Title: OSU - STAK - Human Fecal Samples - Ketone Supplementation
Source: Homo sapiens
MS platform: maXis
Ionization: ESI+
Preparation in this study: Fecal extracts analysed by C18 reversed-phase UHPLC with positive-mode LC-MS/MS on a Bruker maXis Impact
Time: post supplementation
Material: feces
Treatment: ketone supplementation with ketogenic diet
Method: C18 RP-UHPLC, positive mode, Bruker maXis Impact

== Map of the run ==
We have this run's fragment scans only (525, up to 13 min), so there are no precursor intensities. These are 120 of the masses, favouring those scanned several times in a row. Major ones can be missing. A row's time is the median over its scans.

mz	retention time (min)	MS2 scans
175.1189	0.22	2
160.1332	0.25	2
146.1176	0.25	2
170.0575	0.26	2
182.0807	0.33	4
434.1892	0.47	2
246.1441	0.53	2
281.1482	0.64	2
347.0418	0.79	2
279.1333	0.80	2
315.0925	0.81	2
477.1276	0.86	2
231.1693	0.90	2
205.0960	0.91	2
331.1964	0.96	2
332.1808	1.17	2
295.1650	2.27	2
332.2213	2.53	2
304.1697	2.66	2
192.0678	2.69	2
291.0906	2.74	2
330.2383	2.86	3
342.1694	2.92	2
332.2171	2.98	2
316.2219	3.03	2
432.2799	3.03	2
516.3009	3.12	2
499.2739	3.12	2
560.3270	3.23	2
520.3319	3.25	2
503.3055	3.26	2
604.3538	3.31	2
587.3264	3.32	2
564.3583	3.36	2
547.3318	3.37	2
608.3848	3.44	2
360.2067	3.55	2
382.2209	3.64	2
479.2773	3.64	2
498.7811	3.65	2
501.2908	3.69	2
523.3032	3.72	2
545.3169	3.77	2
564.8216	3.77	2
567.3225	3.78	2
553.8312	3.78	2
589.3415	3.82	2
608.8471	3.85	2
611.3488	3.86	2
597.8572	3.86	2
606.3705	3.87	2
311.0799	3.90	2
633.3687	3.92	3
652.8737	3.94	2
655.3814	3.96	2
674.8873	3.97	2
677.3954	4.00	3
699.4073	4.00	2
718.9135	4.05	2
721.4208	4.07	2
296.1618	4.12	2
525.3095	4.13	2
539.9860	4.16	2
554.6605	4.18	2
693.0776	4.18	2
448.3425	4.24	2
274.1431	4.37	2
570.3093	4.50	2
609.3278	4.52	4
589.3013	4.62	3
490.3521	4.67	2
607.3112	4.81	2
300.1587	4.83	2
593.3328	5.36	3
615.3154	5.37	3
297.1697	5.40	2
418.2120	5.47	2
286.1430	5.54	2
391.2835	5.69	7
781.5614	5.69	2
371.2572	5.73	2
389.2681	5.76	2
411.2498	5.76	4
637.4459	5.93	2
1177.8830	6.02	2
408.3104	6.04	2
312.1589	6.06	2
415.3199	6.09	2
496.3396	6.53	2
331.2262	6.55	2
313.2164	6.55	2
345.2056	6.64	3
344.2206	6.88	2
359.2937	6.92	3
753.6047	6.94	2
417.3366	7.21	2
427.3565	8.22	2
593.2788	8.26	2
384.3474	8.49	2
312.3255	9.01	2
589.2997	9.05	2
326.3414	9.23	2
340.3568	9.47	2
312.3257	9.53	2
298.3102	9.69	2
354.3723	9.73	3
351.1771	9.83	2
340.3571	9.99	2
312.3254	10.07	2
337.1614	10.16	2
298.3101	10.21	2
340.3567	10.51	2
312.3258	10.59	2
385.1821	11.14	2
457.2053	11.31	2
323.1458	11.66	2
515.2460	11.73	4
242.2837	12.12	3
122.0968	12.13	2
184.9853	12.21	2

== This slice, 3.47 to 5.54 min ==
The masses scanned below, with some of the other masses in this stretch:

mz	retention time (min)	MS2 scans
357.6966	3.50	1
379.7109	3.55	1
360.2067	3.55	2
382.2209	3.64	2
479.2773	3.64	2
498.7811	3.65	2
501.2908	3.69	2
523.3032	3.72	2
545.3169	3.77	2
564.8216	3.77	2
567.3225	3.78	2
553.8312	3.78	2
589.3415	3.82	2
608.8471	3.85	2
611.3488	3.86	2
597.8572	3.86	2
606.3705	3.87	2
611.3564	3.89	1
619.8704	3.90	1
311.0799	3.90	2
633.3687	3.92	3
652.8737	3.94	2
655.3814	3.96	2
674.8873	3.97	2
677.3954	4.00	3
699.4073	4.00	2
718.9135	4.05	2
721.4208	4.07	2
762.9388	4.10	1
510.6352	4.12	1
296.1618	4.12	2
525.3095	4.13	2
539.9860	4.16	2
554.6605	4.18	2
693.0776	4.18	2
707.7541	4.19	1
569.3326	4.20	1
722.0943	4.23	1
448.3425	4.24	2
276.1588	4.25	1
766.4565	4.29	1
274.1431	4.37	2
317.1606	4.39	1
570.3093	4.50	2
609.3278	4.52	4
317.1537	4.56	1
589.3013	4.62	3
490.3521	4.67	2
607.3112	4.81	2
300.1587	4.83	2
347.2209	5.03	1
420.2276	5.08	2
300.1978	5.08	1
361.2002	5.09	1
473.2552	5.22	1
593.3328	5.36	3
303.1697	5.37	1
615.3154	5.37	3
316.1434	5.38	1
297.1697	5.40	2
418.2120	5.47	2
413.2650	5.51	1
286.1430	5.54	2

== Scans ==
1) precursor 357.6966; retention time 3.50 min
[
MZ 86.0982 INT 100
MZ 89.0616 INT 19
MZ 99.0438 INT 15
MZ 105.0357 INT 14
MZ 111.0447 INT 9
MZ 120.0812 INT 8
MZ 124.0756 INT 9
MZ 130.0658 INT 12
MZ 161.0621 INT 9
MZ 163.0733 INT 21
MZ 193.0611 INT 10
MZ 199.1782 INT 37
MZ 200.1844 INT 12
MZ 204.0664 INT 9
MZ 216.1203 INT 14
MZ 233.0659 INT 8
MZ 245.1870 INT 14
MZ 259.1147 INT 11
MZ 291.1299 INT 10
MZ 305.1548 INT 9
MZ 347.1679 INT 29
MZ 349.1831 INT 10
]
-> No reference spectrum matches. No confident formula. Low-mass fragments fit 130.0658 C9H8N+, 120.0812 C8H10N+, 111.0447 C6H7O2+.

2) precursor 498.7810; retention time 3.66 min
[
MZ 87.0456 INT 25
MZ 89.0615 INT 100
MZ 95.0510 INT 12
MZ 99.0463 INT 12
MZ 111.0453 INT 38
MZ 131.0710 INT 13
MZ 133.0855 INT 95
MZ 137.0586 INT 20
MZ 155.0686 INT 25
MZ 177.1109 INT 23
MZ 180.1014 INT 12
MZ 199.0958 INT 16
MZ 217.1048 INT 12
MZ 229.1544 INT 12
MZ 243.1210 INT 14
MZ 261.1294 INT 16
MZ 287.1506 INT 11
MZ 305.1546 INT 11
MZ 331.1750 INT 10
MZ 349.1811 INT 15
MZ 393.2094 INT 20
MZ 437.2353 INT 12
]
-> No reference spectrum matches. No confident formula. Low-mass fragments fit 131.0710 C6H11O3+.

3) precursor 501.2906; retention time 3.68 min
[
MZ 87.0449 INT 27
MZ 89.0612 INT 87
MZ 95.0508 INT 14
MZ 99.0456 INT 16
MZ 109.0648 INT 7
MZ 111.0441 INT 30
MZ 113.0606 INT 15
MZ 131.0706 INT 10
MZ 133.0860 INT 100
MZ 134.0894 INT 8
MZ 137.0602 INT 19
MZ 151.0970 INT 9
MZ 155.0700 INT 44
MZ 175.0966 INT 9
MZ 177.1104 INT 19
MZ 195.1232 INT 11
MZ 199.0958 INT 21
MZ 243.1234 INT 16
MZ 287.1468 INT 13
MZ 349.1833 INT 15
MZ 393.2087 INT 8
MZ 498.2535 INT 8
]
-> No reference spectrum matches. No confident formula. Low-mass fragments fit 137.0602 C8H9O2+, 133.0860 C6H13O3+, 131.0706 C6H11O3+, 111.0441 C6H7O2+, 109.0648 C7H9O+. Often a marker: 133.0860 (polyethylene glycol unit); isomers are possible.

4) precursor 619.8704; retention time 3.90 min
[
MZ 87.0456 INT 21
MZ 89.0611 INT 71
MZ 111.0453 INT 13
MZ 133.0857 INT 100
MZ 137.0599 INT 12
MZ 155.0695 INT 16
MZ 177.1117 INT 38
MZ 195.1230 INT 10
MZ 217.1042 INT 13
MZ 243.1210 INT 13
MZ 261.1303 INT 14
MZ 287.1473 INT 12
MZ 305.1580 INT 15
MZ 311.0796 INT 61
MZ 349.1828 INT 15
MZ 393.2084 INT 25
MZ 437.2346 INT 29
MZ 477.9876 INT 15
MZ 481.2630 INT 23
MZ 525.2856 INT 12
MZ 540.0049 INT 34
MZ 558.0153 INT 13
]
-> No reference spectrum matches. No confident formula.

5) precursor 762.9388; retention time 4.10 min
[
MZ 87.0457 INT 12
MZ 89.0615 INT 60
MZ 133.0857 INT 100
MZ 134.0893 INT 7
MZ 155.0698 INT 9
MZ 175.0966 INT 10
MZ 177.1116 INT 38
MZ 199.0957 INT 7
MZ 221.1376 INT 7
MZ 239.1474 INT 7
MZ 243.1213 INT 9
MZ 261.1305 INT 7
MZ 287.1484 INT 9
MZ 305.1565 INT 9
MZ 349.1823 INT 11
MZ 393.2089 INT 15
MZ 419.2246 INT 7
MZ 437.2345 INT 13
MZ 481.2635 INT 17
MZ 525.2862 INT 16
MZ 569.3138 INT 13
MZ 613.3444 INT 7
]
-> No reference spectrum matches. No confident formula.

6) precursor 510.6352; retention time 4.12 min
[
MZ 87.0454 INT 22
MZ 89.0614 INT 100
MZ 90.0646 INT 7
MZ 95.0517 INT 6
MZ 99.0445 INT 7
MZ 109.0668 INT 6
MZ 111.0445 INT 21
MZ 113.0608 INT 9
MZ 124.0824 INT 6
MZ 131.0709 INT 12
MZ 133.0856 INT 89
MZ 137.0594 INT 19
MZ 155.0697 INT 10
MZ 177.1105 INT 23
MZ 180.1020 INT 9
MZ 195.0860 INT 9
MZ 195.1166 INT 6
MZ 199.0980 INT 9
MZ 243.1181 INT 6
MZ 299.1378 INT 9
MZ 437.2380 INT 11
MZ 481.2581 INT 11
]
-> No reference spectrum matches. No confident formula. Low-mass fragments fit 131.0709 C6H11O3+, 111.0445 C6H7O2+, 99.0445 C5H7O2+.

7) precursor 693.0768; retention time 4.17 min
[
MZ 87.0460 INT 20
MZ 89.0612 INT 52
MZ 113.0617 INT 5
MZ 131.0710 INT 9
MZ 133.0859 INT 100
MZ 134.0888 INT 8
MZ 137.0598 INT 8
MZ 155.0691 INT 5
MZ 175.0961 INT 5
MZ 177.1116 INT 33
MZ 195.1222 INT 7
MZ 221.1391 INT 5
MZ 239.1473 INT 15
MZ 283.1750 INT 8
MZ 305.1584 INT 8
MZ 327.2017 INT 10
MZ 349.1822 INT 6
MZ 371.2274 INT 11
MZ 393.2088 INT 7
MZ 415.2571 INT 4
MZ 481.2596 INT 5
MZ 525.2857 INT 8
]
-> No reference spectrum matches. No confident formula. Low-mass fragments fit 133.0859 C6H13O3+, 131.0710 C6H11O3+. Often a marker: 133.0859 (polyethylene glycol unit); isomers are possible.

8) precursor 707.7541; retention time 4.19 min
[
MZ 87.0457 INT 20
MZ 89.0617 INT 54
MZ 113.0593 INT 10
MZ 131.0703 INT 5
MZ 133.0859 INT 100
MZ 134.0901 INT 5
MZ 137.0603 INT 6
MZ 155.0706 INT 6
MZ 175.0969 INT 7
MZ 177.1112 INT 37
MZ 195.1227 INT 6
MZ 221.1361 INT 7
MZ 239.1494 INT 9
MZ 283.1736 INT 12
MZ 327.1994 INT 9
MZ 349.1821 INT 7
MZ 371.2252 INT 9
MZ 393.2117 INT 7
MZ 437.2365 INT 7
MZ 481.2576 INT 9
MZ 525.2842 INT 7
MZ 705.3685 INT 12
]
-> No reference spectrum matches. No confident formula. Low-mass fragments fit 155.0706 C8H11O3+, 137.0603 C8H9O2+, 133.0859 C6H13O3+, 131.0703 C6H11O3+. Often a marker: 133.0859 (polyethylene glycol unit); isomers are possible.

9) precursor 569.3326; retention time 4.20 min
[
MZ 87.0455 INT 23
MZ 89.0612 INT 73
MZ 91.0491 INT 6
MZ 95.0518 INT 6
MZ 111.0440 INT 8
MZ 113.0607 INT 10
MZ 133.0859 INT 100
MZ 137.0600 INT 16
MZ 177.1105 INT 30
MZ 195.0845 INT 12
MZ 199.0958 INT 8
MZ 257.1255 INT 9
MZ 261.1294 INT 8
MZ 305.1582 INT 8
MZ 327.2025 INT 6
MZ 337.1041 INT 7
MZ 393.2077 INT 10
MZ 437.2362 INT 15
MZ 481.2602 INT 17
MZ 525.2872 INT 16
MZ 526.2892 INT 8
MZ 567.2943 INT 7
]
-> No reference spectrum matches. No confident formula. Low-mass fragments fit 133.0859 C6H13O3+, 111.0440 C6H7O2+. Often a marker: 133.0859 (polyethylene glycol unit); isomers are possible.

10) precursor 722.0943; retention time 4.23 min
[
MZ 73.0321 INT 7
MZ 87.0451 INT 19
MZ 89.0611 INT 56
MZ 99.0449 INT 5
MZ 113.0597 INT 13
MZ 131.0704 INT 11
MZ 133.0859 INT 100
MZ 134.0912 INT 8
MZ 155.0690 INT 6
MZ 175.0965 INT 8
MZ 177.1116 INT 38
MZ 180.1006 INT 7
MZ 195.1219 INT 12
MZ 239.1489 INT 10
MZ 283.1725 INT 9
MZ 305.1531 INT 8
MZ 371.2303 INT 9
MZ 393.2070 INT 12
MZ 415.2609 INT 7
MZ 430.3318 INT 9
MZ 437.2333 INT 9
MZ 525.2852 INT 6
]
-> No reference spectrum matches. No confident formula. Low-mass fragments fit 133.0859 C6H13O3+, 131.0704 C6H11O3+, 113.0597 C6H9O2+. Often a marker: 133.0859 (polyethylene glycol unit); isomers are possible.

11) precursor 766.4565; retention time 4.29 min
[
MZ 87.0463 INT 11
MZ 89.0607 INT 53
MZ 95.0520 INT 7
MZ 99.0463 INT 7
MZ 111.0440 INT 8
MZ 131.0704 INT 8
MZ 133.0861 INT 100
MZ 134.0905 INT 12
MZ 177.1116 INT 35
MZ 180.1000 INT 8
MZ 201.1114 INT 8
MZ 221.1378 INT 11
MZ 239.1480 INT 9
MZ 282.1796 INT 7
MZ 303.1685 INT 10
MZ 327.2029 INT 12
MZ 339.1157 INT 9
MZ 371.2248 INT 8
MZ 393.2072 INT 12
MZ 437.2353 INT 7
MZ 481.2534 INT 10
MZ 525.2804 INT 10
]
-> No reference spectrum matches. No confident formula. Low-mass fragments fit 133.0861 C6H13O3+, 131.0704 C6H11O3+, 111.0440 C6H7O2+. Often a marker: 133.0861 (polyethylene glycol unit); isomers are possible.

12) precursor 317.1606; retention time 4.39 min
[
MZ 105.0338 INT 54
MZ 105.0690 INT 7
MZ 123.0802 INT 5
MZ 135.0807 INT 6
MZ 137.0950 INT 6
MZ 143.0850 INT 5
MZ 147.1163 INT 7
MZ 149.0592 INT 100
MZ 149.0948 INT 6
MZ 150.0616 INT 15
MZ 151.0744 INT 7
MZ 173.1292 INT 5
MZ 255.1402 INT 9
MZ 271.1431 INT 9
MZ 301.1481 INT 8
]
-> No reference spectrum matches. Tentative formulas, best first: C16H21N4O3+, score 0.71. If right, neutral C16H20N4O3, [M+H]+. Low-mass fragments fit 147.1163 C11H15+, 143.0850 C11H11+, 135.0807 C9H11O+, 105.0690 C8H9+.

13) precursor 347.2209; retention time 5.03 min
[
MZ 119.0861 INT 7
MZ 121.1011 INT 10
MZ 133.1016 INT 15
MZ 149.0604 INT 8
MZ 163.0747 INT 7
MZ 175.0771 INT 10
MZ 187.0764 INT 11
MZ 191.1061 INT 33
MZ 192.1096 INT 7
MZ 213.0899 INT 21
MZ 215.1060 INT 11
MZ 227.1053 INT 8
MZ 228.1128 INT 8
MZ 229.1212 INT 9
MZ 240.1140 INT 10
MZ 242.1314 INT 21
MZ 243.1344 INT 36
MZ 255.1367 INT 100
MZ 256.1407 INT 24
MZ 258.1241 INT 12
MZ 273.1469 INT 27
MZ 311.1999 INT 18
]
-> Ion formula probably C21H31O4+. Much of the strong signal is not assigned to this ion.

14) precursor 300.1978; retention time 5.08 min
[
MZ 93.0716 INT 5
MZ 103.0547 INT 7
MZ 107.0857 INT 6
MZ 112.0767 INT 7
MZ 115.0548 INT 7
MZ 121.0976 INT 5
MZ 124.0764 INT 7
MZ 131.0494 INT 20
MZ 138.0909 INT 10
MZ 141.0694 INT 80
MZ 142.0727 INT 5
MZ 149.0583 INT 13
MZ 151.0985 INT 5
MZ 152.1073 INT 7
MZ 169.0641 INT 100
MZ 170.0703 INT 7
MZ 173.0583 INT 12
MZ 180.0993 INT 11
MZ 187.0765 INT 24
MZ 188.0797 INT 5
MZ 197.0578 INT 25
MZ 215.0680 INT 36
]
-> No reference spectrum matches. No confident formula. Low-mass fragments fit 152.1073 C9H14NO+, 124.0764 C7H10NO+, 115.0548 C9H7+, 107.0857 C8H11+, 103.0547 C8H7+.

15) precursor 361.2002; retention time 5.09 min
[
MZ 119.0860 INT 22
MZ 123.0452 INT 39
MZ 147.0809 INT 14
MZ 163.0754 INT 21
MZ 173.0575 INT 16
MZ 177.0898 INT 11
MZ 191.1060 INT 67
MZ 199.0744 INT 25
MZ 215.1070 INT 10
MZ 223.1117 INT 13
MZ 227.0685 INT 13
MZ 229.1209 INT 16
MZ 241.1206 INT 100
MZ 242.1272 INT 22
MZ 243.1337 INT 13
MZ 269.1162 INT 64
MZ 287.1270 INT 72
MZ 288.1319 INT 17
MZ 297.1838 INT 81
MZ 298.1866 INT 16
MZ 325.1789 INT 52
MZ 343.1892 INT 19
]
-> C21H29O5+; most likely C21H28O5 as [M+H]+. No structure assigned.
Structure candidates for C21H28O5 [M+H]+, most likely first:
  CCCC(O)Cc1cc(O)c2c(c1)OC(C)(C)C1CCC(C(=O)O)=CC21 (9%)
  CCCCC(O)c1cc(O)c2c(c1)OC(C)(C)C1CCC(C(=O)O)=CC21 (6%)
  C=C(C)C1CCC(C(=O)O)=CC1c1c(O)cc(CCC(O)CC)cc1O (4%)
  CCC(O)CCc1cc(O)c2c(c1)OC(C)(C)C1CCC(C(=O)O)=CC21 (in silico) (4%)
  something else (77%)

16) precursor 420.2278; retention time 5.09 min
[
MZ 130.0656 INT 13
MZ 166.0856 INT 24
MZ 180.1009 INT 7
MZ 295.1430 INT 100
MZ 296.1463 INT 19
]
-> Ion formula probably C25H30N3O3+.

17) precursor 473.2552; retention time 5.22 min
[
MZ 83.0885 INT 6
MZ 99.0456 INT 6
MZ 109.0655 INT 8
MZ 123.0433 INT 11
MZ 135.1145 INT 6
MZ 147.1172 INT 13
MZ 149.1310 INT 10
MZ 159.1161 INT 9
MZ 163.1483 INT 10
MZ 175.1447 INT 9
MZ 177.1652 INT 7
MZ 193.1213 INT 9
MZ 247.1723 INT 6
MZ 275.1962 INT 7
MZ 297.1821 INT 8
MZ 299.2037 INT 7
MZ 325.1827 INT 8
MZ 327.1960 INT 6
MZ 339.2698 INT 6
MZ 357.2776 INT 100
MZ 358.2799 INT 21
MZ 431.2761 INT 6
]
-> Fragments: 325.1827 C18H29O3S+, 193.1213 C12H17O2+, 163.1483 C12H19+, 159.1161 C12H15+, 147.1172 C11H15+, 123.0433 C7H7O2+. C24H41O7S+; most likely C24H40O7S as [M+H]+. No structure assigned. Much of the strong signal is not assigned to this ion.

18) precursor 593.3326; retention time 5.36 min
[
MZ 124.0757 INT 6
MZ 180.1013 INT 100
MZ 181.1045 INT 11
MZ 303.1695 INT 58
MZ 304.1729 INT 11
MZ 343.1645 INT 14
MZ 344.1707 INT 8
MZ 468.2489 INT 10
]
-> Assigned product ions: 468.2489 C26H34N3O5+, 343.1645 C19H23N2O4+, 303.1695 C17H23N2O3+, 180.1013 C10H14NO2+. [M+H]+ of C33H44N4O6; best candidate, uncertain: Urobilinogen, CCC1=C(C)C(Cc2[nH]c(Cc3[nH]c(CC4NC(=O)C(C)=C4CC)c(C)c3CCC(=O)O)c(CCC(=O)O)c2C)NC1=O. Class: Tetrapyrroles and derivatives.
Structure candidates for C33H44N4O6 [M+H]+, most likely first:
  Urobilinogen, CCC1=C(C)C(Cc2[nH]c(Cc3[nH]c(CC4NC(=O)C(C)=C4CC)c(C)c3CCC(=O)O)c(CCC(=O)O)c2C)NC1=O (65%)
  CCC1=C(C)C(Cc2[nH]c(Cc3[nH]c(CC4NC(=O)C(CC)=C4C)c(C)c3CCC(=O)O)c(CCC(=O)O)c2C)NC1=O (6%)
  something else (29%)

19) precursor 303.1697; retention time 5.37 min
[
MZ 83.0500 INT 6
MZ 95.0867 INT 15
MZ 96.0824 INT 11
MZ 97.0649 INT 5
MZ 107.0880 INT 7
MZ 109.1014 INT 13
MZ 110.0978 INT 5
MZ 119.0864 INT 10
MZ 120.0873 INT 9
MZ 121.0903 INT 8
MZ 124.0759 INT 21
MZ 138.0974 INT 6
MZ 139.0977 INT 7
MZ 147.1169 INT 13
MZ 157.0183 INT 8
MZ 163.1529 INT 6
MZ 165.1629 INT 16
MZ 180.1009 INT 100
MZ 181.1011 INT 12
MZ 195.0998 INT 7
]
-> C17H23N2O3+; most likely C17H22N2O3 as [M+H]+. No structure assigned. A better scan would help confirm this.

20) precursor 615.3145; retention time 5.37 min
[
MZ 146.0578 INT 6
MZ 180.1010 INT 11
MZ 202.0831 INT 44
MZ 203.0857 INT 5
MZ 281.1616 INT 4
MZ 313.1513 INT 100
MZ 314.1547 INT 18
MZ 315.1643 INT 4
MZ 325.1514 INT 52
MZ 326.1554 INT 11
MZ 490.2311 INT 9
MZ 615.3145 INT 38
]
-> Elutes with scan 18, and together they fit one molecule, C33H44N4O6, as [M+H]+ there and [M+Na]+ here. [M+Na]+ of C33H44N4O6, probably Urobilinogen, CCC1=C(C)C(Cc2[nH]c(Cc3[nH]c(CC4NC(=O)C(C)=C4CC)c(C)c3CCC(=O)O)c(CCC(=O)O)c2C)NC1=O. Class: Tetrapyrroles and derivatives.
Structure candidates for C33H44N4O6 [M+Na]+, most likely first:
  Urobilinogen, CCC1=C(C)C(Cc2[nH]c(Cc3[nH]c(CC4NC(=O)C(C)=C4CC)c(C)c3CCC(=O)O)c(CCC(=O)O)c2C)NC1=O (71%)
  CCC1=C(C)C(Cc2[nH]c(Cc3[nH]c(CC4NC(=O)C(CC)=C4C)c(C)c3CCC(=O)O)c(CCC(=O)O)c2C)NC1=O (8%)
  something else (21%)

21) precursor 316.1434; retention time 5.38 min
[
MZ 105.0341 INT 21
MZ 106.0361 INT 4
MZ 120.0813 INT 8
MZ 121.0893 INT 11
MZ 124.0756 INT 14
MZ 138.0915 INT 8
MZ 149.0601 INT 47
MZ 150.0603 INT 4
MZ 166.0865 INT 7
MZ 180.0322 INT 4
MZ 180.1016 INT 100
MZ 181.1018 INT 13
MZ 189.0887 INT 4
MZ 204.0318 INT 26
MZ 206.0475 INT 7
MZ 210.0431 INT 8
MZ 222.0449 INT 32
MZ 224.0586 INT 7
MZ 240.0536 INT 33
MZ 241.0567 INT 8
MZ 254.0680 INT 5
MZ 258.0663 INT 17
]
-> Probably not a sample metabolite as such: calcium adduct ion, CaC13H26NO5+.

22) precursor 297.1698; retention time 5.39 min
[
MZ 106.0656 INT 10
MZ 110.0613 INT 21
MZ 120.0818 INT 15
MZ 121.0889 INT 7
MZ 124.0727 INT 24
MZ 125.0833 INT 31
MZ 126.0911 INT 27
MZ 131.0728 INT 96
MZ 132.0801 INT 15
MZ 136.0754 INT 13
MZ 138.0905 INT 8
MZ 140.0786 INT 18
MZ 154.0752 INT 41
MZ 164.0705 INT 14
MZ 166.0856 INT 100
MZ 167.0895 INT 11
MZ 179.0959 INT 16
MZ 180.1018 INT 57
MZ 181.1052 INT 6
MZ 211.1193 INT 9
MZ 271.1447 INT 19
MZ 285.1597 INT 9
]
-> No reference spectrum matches. No confident formula. Low-mass fragments fit 132.0801 C9H10N+, 106.0656 C7H8N+.

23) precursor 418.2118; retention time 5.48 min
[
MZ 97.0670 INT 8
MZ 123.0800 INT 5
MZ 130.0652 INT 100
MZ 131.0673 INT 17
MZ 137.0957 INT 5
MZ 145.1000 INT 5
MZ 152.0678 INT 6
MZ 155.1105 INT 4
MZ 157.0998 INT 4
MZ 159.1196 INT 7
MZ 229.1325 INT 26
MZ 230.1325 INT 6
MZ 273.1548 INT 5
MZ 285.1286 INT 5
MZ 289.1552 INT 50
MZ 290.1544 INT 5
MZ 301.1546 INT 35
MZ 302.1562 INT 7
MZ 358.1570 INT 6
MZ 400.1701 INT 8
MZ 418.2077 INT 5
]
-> C25H28N3O3+; most likely C25H27N3O3 as [M+H]+. No structure assigned.

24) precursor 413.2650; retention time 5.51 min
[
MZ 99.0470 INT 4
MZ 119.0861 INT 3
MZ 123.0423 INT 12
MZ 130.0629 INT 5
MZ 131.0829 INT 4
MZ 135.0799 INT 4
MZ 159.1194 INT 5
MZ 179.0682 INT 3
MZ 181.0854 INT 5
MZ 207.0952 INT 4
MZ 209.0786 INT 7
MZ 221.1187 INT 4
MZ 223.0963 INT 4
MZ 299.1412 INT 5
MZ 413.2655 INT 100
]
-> Fragments: 223.0963 C12H15O4+, 209.0786 C9H14NaO4+, 181.0854 C10H13O3+, 123.0423 C5H8NaO2+. Ion formula probably C24H38NaO4+.
Structure candidates for C24H38O4 [M+Na]+, most likely first:
  Larixyl acetate, C=CC(C)(CCC1C(=C)CC(OC(C)=O)C2C(C)(C)CCCC12C)OC(C)=O (10%)
  something else (90%)

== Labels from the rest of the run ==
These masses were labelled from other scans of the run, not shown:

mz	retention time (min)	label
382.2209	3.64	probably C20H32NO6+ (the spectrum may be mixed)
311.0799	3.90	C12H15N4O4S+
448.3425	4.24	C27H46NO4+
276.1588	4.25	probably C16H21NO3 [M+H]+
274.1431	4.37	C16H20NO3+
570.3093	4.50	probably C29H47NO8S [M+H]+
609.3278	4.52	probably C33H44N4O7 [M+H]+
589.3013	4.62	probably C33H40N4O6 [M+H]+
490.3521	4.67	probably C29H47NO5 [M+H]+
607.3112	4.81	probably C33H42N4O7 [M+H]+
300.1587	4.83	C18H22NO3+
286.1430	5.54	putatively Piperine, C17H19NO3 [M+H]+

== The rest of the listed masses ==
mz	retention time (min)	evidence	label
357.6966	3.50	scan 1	no label
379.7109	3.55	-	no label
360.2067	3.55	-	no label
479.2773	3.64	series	probably an ethoxylated polymer, in a series 44.026 Da apart in neutral mass
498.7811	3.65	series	probably an ethoxylated polymer, in a series 44.026 Da apart in neutral mass
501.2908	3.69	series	probably an ethoxylated polymer, in a series 44.026 Da apart in neutral mass
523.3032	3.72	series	probably an ethoxylated polymer, in a series 44.026 Da apart in neutral mass
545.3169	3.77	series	probably an ethoxylated polymer, in a series 44.026 Da apart in neutral mass
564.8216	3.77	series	probably an ethoxylated polymer, in a series 44.026 Da apart in neutral mass
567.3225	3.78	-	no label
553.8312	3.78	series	probably an ethoxylated polymer, in a series 44.026 Da apart in neutral mass
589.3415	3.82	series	probably an ethoxylated polymer, in a series 44.026 Da apart in neutral mass
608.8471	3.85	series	probably an ethoxylated polymer, in a series 44.026 Da apart in neutral mass
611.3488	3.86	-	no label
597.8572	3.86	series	probably an ethoxylated polymer, in a series 44.026 Da apart in neutral mass
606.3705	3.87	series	probably an ethoxylated polymer, in a series 44.026 Da apart in neutral mass
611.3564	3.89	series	probably an ethoxylated polymer, in a series 44.026 Da apart in neutral mass
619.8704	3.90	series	probably an ethoxylated polymer, in a series 44.026 Da apart in neutral mass
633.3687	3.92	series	probably an ethoxylated polymer, in a series 44.026 Da apart in neutral mass
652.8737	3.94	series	probably an ethoxylated polymer, in a series 44.026 Da apart in neutral mass
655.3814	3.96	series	probably an ethoxylated polymer, in a series 44.026 Da apart in neutral mass
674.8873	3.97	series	probably an ethoxylated polymer, in a series 44.026 Da apart in neutral mass
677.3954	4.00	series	probably an ethoxylated polymer, in a series 44.026 Da apart in neutral mass
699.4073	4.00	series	probably an ethoxylated polymer, in a series 44.026 Da apart in neutral mass
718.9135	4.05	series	probably an ethoxylated polymer, in a series 44.026 Da apart in neutral mass
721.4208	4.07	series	probably an ethoxylated polymer, in a series 44.026 Da apart in neutral mass
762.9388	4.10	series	probably an ethoxylated polymer, in a series 44.026 Da apart in neutral mass
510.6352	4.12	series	probably an ethoxylated polymer, in a series 44.026 Da apart in neutral mass
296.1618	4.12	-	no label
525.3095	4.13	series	probably an ethoxylated polymer, in a series 44.026 Da apart in neutral mass
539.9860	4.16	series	probably an ethoxylated polymer, in a series 44.026 Da apart in neutral mass
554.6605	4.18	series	probably an ethoxylated polymer, in a series 44.026 Da apart in neutral mass
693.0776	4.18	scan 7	no label
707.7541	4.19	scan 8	no label
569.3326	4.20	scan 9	no label
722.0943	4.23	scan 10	no label
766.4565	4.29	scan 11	no label
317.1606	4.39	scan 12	no label
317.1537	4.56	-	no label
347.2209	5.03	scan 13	tentatively C21H31O4+ (the spectrum may be mixed)
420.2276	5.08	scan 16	tentatively C25H30N3O3+
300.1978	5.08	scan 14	no label
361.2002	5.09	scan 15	probably C21H28O5 [M+H]+
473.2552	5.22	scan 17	probably C24H40O7S [M+H]+ (the spectrum may be mixed)
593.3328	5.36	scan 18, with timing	probably [M+H]+ of the molecule that gives 615.3154 (likely Urobilinogen)
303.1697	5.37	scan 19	probably C17H22N2O3 [M+H]+
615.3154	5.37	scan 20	likely Urobilinogen, C33H44N4O6 [M+Na]+
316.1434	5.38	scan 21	probably a calcium adduct ion
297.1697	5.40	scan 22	no label
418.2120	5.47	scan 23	probably C25H27N3O3 [M+H]+
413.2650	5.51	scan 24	tentatively C24H38NaO4+

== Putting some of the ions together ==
- At 5.37 min, 2 masses probably come from one molecule, likely Urobilinogen (C33H44N4O6): 615.3154 [M+Na]+ and 593.3328 [M+H]+.